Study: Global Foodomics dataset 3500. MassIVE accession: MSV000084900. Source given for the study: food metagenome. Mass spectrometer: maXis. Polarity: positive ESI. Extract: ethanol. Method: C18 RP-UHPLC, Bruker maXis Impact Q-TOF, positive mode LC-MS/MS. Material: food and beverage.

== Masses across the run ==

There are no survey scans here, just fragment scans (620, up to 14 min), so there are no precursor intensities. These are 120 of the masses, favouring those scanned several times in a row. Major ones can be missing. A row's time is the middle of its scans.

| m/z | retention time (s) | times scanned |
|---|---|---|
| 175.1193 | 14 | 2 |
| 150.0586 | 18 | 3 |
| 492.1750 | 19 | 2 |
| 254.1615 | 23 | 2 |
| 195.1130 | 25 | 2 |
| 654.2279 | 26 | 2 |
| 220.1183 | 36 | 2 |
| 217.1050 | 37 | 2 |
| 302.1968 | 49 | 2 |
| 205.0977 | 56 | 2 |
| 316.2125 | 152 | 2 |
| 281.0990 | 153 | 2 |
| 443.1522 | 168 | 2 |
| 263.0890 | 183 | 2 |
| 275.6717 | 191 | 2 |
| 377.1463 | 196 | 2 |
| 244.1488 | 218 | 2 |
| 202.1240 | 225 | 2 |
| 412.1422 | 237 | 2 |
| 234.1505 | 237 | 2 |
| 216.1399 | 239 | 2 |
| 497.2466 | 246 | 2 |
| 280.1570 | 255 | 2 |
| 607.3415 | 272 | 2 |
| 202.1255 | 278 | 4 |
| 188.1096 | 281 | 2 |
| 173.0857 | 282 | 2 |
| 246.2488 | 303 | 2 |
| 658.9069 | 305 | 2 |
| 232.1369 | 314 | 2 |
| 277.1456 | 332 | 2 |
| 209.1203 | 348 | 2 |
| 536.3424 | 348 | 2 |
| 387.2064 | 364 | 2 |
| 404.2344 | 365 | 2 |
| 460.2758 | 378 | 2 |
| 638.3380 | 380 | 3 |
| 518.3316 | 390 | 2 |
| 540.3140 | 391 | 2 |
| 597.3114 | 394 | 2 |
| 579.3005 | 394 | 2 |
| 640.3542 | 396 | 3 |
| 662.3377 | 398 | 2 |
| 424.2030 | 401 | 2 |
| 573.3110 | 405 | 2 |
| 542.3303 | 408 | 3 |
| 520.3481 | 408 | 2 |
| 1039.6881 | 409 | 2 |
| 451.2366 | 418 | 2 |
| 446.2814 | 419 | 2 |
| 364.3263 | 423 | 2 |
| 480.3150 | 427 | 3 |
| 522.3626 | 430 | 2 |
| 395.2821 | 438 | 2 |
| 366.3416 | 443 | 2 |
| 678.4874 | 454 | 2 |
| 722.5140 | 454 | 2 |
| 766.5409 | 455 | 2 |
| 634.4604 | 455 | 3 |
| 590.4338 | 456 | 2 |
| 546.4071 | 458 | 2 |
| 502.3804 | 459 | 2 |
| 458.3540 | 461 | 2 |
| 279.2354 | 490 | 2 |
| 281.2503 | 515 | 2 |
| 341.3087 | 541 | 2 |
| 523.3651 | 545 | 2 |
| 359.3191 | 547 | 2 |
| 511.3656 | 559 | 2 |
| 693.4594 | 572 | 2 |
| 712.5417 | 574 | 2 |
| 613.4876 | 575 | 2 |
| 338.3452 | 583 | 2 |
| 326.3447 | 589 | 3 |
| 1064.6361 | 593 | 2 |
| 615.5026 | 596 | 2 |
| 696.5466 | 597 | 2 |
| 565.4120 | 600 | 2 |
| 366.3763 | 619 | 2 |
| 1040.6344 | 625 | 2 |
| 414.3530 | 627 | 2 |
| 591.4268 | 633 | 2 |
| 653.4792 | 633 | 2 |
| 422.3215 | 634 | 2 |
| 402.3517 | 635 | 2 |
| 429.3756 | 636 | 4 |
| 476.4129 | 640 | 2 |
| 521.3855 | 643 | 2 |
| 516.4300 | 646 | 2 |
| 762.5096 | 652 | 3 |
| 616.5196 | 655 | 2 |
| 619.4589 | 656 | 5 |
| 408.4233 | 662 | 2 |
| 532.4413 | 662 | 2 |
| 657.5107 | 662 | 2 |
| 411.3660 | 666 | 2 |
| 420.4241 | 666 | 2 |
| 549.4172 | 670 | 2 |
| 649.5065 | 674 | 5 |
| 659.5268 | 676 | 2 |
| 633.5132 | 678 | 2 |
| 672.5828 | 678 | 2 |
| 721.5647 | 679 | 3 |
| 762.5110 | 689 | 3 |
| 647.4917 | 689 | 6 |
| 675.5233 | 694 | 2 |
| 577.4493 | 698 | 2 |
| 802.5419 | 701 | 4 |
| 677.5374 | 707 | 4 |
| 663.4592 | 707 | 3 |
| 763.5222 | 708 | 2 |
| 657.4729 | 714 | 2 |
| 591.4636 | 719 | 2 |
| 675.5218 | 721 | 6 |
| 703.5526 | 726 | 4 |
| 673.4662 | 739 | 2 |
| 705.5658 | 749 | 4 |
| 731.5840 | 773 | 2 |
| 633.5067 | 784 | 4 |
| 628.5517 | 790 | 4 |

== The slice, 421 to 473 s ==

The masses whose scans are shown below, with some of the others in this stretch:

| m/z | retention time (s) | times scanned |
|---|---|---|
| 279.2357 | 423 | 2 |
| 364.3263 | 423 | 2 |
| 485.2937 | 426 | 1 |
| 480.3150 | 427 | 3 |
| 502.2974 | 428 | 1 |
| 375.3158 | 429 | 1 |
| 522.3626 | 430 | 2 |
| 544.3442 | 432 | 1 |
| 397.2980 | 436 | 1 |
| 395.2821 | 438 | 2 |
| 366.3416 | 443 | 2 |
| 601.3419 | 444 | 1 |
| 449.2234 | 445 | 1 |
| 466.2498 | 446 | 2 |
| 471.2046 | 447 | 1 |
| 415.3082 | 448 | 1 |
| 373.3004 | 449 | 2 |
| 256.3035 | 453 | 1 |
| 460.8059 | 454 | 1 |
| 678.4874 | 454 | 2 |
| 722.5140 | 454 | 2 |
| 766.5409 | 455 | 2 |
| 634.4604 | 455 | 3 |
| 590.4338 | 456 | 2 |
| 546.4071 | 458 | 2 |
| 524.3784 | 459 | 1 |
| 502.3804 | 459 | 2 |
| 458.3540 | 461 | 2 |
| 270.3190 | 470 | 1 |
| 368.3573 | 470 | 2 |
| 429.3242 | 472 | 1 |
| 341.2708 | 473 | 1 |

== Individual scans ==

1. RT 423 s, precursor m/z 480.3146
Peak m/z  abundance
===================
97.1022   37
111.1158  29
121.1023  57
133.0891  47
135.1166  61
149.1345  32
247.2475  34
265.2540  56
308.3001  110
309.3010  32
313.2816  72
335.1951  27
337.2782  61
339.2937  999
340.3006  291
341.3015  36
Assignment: The ion is C23H47NO7P+. Likely class: Glycerophospholipids.
Annotated peaks:
121.1023 C9H13+
135.1166 C10H15+
265.2540 C18H33O+
337.2782 C21H37O3+
339.2937 C21H39O3+ loss of C2H8NO4P

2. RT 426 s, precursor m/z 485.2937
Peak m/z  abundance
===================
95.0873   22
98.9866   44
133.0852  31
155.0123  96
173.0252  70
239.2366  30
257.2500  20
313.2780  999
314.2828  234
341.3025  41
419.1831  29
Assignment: Likely the lipid LPG 16:0 (C22H45O9P, [M+H]+). A better scan would help confirm this.
Annotated peaks:
313.2780 C19H37O3+ loss of C3H9O6P

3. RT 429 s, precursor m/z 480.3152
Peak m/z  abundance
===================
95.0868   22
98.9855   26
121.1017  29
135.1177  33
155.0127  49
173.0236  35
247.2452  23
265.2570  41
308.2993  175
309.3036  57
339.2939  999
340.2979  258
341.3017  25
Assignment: A weak lead: LPE 18:1, C23H46NO7P, [M+H]+.
Annotated peaks:
308.2993 C20H38NO+ loss of C3H9O6P
339.2939 C21H39O3+ loss of C2H8NO4P

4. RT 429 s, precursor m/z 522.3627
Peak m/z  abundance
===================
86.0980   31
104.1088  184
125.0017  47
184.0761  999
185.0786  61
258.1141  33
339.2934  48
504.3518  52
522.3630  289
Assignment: The ion is C26H53NO7P+. Likely class: Glycerophospholipids.
Annotated peaks:
104.1088 C5H14NO+
125.0017 C2H6O4P+
504.3518 C26H51NO6P+ loss of H2O
522.3630 precursor

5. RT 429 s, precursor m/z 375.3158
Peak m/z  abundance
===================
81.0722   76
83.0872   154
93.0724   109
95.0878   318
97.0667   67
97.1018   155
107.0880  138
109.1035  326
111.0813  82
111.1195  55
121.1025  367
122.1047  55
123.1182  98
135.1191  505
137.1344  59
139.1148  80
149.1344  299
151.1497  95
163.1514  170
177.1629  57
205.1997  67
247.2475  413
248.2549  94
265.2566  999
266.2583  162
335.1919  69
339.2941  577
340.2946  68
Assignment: Likely the lipid MG 18:0;O (C21H42O5, [M+H]+).
Annotated peaks:
83.0872 C6H11+
97.0667 C6H9O+
97.1018 C7H13+
111.0813 C7H11O+
121.1025 C9H13+
123.1182 C9H15+
135.1191 C10H15+
137.1344 C10H17+
149.1344 C11H17+
151.1497 C11H19+
177.1629 C13H21+
265.2566 C18H33O+
339.2941 C21H39O3+ loss of 2 H2O

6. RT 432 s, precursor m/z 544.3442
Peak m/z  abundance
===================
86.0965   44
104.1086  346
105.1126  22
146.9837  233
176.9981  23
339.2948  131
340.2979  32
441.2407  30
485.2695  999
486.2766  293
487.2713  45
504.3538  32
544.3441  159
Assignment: A weak lead: LPC 18:1, C26H52NO7P, [M+Na]+.
Annotated peaks:
86.0965 C5H12N+
104.1086 C5H14NO+
485.2695 C23H43NaO7P+ loss of C3H9N
544.3441 precursor

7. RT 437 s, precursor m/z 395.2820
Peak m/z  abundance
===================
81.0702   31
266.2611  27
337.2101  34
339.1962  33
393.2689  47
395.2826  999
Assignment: Best ion formula, uncertain: C23H39O5+. A better scan would help confirm this.

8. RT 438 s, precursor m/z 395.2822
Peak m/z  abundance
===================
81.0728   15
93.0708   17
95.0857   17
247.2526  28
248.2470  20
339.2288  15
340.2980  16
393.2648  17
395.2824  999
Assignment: Best ion formula, uncertain: C23H39O5+. A better scan would help confirm this.

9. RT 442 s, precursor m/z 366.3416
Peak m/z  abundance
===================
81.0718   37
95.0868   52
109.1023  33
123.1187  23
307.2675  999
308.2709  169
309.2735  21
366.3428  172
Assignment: Likely formula C23H44NO2 ([M]+, ion C23H44NO2+).
Annotated peaks:
95.0868 C7H11+
307.2675 C20H35O2+ loss of C3H9N

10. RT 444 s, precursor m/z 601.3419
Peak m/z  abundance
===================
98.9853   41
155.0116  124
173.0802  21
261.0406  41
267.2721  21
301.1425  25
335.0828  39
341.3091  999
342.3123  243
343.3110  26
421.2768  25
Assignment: Likely the lipid LPI 18:0 (C27H53O12P, [M+H]+).
Annotated peaks:
98.9853 H4O4P+
155.0116 C3H8O5P+
341.3091 C21H41O3+

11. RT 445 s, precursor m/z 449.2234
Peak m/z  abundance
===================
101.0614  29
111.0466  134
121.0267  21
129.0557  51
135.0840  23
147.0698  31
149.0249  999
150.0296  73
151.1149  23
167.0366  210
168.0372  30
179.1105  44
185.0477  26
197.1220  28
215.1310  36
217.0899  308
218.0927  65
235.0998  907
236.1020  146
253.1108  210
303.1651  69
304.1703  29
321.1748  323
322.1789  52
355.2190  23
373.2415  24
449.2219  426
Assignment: Best ion formula, uncertain: C24H33O8+.
Annotated peaks:
129.0557 C6H9O3+
149.0249 C8H5O3+
235.0998 C13H15O4+
253.1108 C13H17O5+ loss of C11H16O3
449.2219 precursor

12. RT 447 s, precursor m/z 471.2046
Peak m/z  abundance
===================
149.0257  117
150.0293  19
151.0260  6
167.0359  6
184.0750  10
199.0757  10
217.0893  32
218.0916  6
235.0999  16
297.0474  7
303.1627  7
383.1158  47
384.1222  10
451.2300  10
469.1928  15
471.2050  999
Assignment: Best ion formula, uncertain: C24H32NaO8+. This ion alone may not settle the call.
Annotated peaks:
149.0257 C8H5O3+
151.0260 C4H7O6+
167.0359 C8H7O4+
235.0999 C13H15O4+
303.1627 C18H23O4+ loss of C6H9NaO4
383.1158 C19H20NaO7+ loss of C5H12O
471.2050 precursor

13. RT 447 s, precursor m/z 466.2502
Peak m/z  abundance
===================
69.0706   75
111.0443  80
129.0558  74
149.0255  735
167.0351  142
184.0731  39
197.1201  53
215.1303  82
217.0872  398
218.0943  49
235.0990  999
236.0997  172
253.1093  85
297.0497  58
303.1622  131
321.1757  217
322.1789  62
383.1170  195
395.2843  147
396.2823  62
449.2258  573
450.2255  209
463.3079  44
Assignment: The ion is C24H36NO8+.
Annotated peaks:
69.0706 C5H9+
111.0443 C6H7O2+
129.0558 C6H9O3+
149.0255 C8H5O3+
167.0351 C8H7O4+
215.1303 C11H19O4+
217.0872 C13H13O3+
235.0990 C13H15O4+
253.1093 C13H17O5+
303.1622 C18H23O4+ loss of C6H13NO4

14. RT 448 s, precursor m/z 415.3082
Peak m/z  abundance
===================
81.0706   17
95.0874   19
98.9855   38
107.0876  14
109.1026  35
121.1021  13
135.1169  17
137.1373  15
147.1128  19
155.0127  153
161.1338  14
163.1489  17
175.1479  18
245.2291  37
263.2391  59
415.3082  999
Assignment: By mass alone: 161.1338 C12H17+, 121.1021 C9H13+, 109.1026 C8H13+, 107.0876 C8H11+, 95.0874 C7H11+, 81.0706 C6H9+. Ranked ion formulas (unconfirmed): C24H39N4O2+ 0.13.

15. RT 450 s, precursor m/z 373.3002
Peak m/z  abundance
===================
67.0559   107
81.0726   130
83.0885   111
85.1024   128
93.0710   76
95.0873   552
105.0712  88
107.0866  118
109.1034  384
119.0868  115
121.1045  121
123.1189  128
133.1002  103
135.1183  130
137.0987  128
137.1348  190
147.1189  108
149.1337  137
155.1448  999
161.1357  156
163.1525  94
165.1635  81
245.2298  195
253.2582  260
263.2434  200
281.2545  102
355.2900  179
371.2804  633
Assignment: A weak lead: MG 18:1;O, C21H40O5, [M+H]+.
Annotated peaks:
67.0559 C5H7+
85.1024 C6H13+
93.0710 C7H9+
95.0873 C7H11+
105.0712 C8H9+
107.0866 C8H11+
119.0868 C9H11+
123.1189 C9H15+
133.1002 C10H13+
135.1183 C10H15+
137.1348 C10H17+
147.1189 C11H15+
149.1337 C11H17+
155.1448 C10H19O+
165.1635 C12H21+
245.2298 C18H29+

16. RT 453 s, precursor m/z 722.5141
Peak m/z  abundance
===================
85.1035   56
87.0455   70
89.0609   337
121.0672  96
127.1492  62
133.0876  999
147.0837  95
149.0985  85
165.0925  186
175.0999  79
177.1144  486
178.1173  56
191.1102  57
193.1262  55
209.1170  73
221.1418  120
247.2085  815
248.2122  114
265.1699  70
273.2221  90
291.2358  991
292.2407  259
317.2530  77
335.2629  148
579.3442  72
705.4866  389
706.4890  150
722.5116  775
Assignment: Tentatively CCCCCCCCCc1ccc(OCCOCCOCCOCCOCCOCCOCCOCCOCCOCCOCCO)cc1 (C37H68O12, [M+NH4]+). A better scan would help confirm this.
Structure candidates for C37H68O12 [M+NH4]+, most likely first:
CCCCCCCCCc1ccc(OCCOCCOCCOCCOCCOCCOCCOCCOCCOCCOCCO)cc1 (0.55)
not listed (0.45)
Annotated peaks:
87.0455 C4H7O2+
89.0609 C4H9O2+
127.1492 C9H19+
133.0876 C6H13O3+
149.0985 C10H13O+
165.0925 C10H13O2+
177.1144 C8H17O4+
209.1170 C12H17O3+
247.2085 C17H27O+
273.2221 C19H29O+
291.2358 C19H31O2+
579.3442 C28H51O12+ loss of C9H21N
705.4866 C37H69O12+ loss of NH3
722.5116 precursor

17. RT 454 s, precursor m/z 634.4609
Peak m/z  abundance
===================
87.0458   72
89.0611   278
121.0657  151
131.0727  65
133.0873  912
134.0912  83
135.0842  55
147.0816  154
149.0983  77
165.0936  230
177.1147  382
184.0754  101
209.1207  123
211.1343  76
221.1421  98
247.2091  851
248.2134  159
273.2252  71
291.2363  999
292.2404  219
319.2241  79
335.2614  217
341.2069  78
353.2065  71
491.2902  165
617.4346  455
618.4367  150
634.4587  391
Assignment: The ion is C33H64NO10+. Likely class: Phenol ethers.
Annotated peaks:
87.0458 C4H7O2+
89.0611 C4H9O2+
121.0657 C8H9O+
133.0873 C6H13O3+
147.0816 C10H11O+
149.0983 C10H13O+
184.0754 C12H10NO+
211.1343 C12H19O3+
247.2091 C17H27O+
273.2252 C19H29O+
291.2363 C19H31O2+
335.2614 C21H35O3+
491.2902 C24H43O10+ loss of C9H21N
617.4346 C33H61O10+ loss of NH3
634.4587 precursor

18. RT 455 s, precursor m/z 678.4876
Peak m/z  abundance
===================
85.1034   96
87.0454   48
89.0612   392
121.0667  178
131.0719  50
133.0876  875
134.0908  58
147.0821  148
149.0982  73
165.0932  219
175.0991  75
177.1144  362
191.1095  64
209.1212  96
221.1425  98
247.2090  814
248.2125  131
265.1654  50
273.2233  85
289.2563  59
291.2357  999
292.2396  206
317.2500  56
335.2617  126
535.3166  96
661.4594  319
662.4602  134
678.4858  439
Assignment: Tentatively CCCCCCCCCc1ccc(OCCOCCOCCOCCOCCOCCOCCOCCOCCOCCO)cc1 or a related isomer (C35H64O11, [M+NH4]+).
Structure candidates for C35H64O11 [M+NH4]+, most likely first:
CCCCCCCCCc1ccc(OCCOCCOCCOCCOCCOCCOCCOCCOCCOCCO)cc1 (0.27)
CCCCCCC(C)(C)c1ccc(OCCOCCOCCOCCOCCOCCOCCOCCOCCOCCO)cc1 (0.16)
CC(C)CC(C)CC(C)c1ccc(OCCOCCOCCOCCOCCOCCOCCOCCOCCOCCO)cc1 (0.04)
not listed (0.53)
Annotated peaks:
87.0454 C4H7O2+
89.0612 C4H9O2+
121.0667 C8H9O+
131.0719 C6H11O3+
133.0876 C6H13O3+
147.0821 C10H11O+
149.0982 C10H13O+
165.0932 C10H13O2+
177.1144 C8H17O4+
191.1095 C12H15O2+
247.2090 C17H27O+
265.1654 C12H25O6+
273.2233 C19H29O+
289.2563 C20H33O+
291.2357 C19H31O2+
317.2500 C21H33O2+
335.2617 C21H35O3+
535.3166 C26H47O11+ loss of C9H21N
661.4594 C35H65O11+ loss of NH3
678.4858 precursor

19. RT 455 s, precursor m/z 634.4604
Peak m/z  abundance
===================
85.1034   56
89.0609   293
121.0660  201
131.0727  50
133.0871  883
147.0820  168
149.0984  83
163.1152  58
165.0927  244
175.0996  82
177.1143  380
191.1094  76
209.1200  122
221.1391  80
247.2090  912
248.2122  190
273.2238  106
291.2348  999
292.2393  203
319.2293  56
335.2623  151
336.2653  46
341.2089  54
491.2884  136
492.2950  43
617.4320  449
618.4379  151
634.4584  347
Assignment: Tentatively Nonoxynol-9, CCCCCCCCCc1ccc(OCCOCCOCCOCCOCCOCCOCCOCCOCCO)cc1 (C33H60O10, [M+NH4]+). Likely class: Phenol ethers.
Structure candidates for C33H60O10 [M+NH4]+, most likely first:
Nonoxynol-9, CCCCCCCCCc1ccc(OCCOCCOCCOCCOCCOCCOCCOCCOCCO)cc1 (0.54)
CCC(C)CCC(CC)c1ccc(OCCOCCOCCOCCOCCOCCOCCOCCOCCO)cc1 (0.07)
CCC(C)CC(C)(CC)c1ccc(OCCOCCOCCOCCOCCOCCOCCOCCOCCO)cc1 (0.06)
CCCCCCC(C)(C)c1ccc(OCCOCCOCCOCCOCCOCCOCCOCCOCCO)cc1 (0.05)
not listed (0.28)
Annotated peaks:
89.0609 C4H9O2+
121.0660 C8H9O+
133.0871 C6H13O3+
147.0820 C10H11O+
149.0984 C10H13O+
165.0927 C10H13O2+
177.1143 C8H17O4+
191.1094 C12H15O2+
209.1200 C12H17O3+
221.1391 C10H21O5+
247.2090 C17H27O+
273.2238 C19H29O+
291.2348 C19H31O2+
319.2293 C20H31O3+
341.2089 C22H29O3+
491.2884 C24H43O10+ loss of C9H21N
617.4320 C33H61O10+ loss of NH3
634.4584 precursor

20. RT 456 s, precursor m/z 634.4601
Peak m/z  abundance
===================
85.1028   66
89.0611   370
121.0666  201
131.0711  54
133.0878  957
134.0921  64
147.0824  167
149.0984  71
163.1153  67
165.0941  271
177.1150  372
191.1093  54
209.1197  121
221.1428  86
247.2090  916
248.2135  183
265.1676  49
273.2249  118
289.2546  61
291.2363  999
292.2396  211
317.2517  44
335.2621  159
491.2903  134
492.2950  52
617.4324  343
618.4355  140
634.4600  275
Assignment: The ion is C33H64NO10+. Likely class: Phenol ethers.
Annotated peaks:
85.1028 C6H13+
89.0611 C4H9O2+
121.0666 C8H9O+
131.0711 C6H11O3+
133.0878 C6H13O3+
147.0824 C10H11O+
149.0984 C10H13O+
191.1093 C12H15O2+
209.1197 C12H17O3+
247.2090 C17H27O+
265.1676 C12H25O6+
273.2249 C19H29O+
289.2546 C20H33O+
291.2363 C19H31O2+
317.2517 C21H33O2+
491.2903 C24H43O10+ loss of C9H21N
617.4324 C33H61O10+ loss of NH3
634.4600 precursor

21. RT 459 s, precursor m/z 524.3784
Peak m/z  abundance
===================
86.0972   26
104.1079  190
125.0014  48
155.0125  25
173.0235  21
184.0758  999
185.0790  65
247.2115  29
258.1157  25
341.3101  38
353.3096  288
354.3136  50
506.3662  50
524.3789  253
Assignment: The ion is C26H55NO7P+. Likely class: Glycerophospholipids. A better scan would help confirm this.
Annotated peaks:
104.1079 C5H14NO+
125.0014 C2H6O4P+
506.3662 C26H53NO6P+ loss of H2O
524.3789 precursor

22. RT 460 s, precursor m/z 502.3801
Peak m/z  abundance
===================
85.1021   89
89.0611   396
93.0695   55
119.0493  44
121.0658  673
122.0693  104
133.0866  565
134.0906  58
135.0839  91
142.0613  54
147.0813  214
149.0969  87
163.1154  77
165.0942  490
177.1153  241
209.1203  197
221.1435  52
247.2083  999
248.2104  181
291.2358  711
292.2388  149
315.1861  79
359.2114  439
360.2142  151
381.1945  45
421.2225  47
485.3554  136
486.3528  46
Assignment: The ion is C27H52NO7+.
Annotated peaks:
85.1021 C6H13+
93.0695 C7H9+
119.0493 C8H7O+
121.0658 C8H9O+
147.0813 C10H11O+
149.0969 C10H13O+
247.2083 C17H27O+
359.2114 C18H31O7+ loss of C9H21N

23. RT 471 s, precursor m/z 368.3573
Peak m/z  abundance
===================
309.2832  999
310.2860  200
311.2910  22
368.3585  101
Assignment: Likely formula C23H46NO2 ([M]+, ion C23H46NO2+).
Annotated peaks:
309.2832 C20H37O2+ loss of C3H9N

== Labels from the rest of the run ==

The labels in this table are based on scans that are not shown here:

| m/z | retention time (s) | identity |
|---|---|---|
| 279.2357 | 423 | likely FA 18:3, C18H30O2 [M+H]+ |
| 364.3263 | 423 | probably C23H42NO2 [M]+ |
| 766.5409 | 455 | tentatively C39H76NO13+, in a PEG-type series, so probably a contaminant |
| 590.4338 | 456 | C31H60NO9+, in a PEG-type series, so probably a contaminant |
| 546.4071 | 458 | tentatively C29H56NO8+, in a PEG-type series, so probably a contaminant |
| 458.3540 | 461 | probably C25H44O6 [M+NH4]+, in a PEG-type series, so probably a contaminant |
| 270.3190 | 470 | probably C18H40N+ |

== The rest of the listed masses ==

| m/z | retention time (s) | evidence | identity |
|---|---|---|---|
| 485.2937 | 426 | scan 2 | likely LPG 16:0, C22H45O9P [M+H]+ |
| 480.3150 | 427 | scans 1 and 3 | tentatively LPE 18:1, C23H46NO7P [M+H]+ |
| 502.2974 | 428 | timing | probably [M+Na]+ of the molecule that gives 480.3150 (tentatively LPE 18:1) |
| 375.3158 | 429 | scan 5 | likely MG 18:0;O, C21H42O5 [M+H]+ |
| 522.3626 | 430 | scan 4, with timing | probably [M+H]+ of the molecule that gives 544.3442 (tentatively LPC 18:1) |
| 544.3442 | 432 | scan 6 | tentatively LPC 18:1, C26H52NO7P [M+Na]+ |
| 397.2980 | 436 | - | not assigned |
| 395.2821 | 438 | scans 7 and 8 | tentatively C23H39O5+ |
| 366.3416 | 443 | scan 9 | probably C23H44NO2 [M]+ |
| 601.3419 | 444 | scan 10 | likely LPI 18:0, C27H53O12P [M+H]+ |
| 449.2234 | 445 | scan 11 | tentatively C24H33O8+ |
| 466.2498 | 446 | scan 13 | C24H36NO8+ |
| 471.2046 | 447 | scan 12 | tentatively C24H32NaO8+ |
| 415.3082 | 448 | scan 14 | not assigned |
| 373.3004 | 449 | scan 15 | tentatively MG 18:1;O, C21H40O5 [M+H]+ |
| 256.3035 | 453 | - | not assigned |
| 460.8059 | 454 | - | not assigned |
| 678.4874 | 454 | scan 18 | tentatively CCCCCCCCCc1ccc(OCCOCCOCCOCCOCCOCCOCCOCCOCCOCCO)cc1 or an isomer, C35H64O11 [M+NH4]+, usually a lab contaminant |
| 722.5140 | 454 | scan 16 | tentatively CCCCCCCCCc1ccc(OCCOCCOCCOCCOCCOCCOCCOCCOCCOCCOCCO)cc1, C37H68O12 [M+NH4]+, usually a lab contaminant |
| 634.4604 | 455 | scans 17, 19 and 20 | tentatively Nonoxynol-9, C33H60O10 [M+NH4]+, usually a lab contaminant |
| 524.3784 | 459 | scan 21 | probably C26H55NO7P+ |
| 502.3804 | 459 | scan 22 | C27H52NO7+, in a PEG-type series, so probably a contaminant |
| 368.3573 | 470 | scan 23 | probably C23H46NO2 [M]+ |
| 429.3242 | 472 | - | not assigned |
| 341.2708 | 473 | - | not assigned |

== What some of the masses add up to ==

- At 427 s, 2 masses probably come from one molecule, tentatively LPE 18:1 (C23H46NO7P): 480.3150 [M+H]+ and 502.2974 [M+Na]+.
- At 432 s, 2 masses probably come from one molecule, tentatively LPC 18:1 (C26H52NO7P): 544.3442 [M+Na]+ and 522.3626 [M+H]+.